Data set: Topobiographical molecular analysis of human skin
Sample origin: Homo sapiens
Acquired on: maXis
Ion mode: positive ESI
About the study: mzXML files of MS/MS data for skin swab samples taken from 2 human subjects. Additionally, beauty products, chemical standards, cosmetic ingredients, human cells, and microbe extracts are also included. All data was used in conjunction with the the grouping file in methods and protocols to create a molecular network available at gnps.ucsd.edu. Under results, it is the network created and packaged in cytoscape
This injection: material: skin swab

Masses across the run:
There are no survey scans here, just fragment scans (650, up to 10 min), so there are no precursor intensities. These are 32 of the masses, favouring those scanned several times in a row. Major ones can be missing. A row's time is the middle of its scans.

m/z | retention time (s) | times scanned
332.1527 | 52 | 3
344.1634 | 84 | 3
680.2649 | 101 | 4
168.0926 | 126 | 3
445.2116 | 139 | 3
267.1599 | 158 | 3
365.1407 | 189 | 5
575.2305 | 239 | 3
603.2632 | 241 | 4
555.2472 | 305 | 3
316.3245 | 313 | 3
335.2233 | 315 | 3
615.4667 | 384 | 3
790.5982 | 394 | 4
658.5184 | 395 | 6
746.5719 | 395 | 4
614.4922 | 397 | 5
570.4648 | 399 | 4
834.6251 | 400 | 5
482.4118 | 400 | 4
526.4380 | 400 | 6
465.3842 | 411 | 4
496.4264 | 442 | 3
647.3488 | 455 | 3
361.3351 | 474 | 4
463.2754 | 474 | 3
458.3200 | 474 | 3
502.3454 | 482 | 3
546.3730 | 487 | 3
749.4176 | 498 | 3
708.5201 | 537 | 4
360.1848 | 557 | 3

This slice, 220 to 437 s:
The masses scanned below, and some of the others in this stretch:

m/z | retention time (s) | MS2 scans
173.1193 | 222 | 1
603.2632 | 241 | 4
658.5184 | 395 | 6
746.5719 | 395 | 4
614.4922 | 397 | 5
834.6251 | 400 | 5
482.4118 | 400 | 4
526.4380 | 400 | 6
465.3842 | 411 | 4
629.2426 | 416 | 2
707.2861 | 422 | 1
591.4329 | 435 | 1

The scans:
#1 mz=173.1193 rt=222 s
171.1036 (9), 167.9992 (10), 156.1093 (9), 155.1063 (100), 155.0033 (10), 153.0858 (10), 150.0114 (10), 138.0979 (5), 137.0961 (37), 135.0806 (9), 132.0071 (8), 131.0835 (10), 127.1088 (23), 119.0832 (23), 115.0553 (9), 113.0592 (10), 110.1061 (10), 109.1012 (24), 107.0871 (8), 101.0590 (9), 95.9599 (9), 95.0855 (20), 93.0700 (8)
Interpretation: C9H17O3+; most likely C9H16O3 as [M+H]+. No structure assigned. Confidence 0.90.
Peak assignments: 93.0700 C7H9+ | 95.0855 C7H11+ | 101.0590 C5H9O2+ | 109.1012 C8H13+ | 113.0592 C6H9O2+ | 119.0832 C9H11+ | 137.0961 C9H13O+ | 155.1063 C9H15O2+
Structure candidates for C9H16O3 [M+H]+, most likely first: FA 9:1+1O, O=CCCCCCCCC(=O)O: 10% | something else: 90%

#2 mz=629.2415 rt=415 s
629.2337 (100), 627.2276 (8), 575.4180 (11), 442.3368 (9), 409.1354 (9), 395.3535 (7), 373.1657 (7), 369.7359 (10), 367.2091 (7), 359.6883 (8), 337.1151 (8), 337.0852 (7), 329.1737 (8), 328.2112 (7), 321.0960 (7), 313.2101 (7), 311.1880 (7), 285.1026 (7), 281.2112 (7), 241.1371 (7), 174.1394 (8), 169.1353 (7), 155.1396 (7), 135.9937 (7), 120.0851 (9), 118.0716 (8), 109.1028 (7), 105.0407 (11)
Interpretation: Best ion formula, uncertain: C34H38NaO10+. Another ion of the same compound would help confirm this.

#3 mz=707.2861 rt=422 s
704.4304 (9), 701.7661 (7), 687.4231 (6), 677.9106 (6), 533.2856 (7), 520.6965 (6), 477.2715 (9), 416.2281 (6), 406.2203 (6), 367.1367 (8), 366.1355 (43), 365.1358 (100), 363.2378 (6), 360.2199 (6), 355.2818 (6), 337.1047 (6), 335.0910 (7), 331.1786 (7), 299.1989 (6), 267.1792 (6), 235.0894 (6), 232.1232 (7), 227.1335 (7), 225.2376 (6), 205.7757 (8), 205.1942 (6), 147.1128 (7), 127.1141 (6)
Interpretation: Best ion formula, uncertain: C40H44NaO10+. Another ion of the same compound would help confirm this. Confidence 0.55.
Peak assignments: 205.1942 C15H25+ | 267.1792 C12H27O6+

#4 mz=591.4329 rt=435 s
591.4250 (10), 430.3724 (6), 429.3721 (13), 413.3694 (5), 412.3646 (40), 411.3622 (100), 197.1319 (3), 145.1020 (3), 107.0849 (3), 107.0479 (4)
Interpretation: Tentatively CCC(CCC(C)C1CCC2C3C(=O)C=C4CC(OC5OC(CO)C(O)C(O)C5O)CCC4(C)C3CCC12C)C(C)C or a related isomer (C35H58O7, [M+H]+). Confidence 0.58.
Peak assignments: 411.3622 C29H47O+ | 429.3721 C29H49O2+ | 591.4250 C35H59O7+ precursor

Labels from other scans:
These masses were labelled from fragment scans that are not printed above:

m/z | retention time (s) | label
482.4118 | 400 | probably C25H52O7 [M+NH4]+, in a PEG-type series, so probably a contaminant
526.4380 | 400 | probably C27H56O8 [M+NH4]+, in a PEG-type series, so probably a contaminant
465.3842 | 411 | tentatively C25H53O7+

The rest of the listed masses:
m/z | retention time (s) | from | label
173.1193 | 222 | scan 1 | probably C9H16O3 [M+H]+
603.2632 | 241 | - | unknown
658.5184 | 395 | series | likely a PEG-type polymer or detergent, one of a series with steps of C2H4O
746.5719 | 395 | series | likely a PEG-type polymer or detergent, one of a series with steps of C2H4O
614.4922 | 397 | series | likely a PEG-type polymer or detergent, one of a series with steps of C2H4O
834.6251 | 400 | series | likely a PEG-type polymer or detergent, one of a series with steps of C2H4O
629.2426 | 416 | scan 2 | tentatively C34H38NaO10+
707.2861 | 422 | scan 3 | tentatively C40H44NaO10+
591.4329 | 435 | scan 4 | tentatively CCC(CCC(C)C1CCC2C3C(=O)C=C4CC(OC5OC(CO)C(O)C(O)C5O)CCC4(C)C3CCC12C)C(C)C or an isomer, C35H58O7 [M+H]+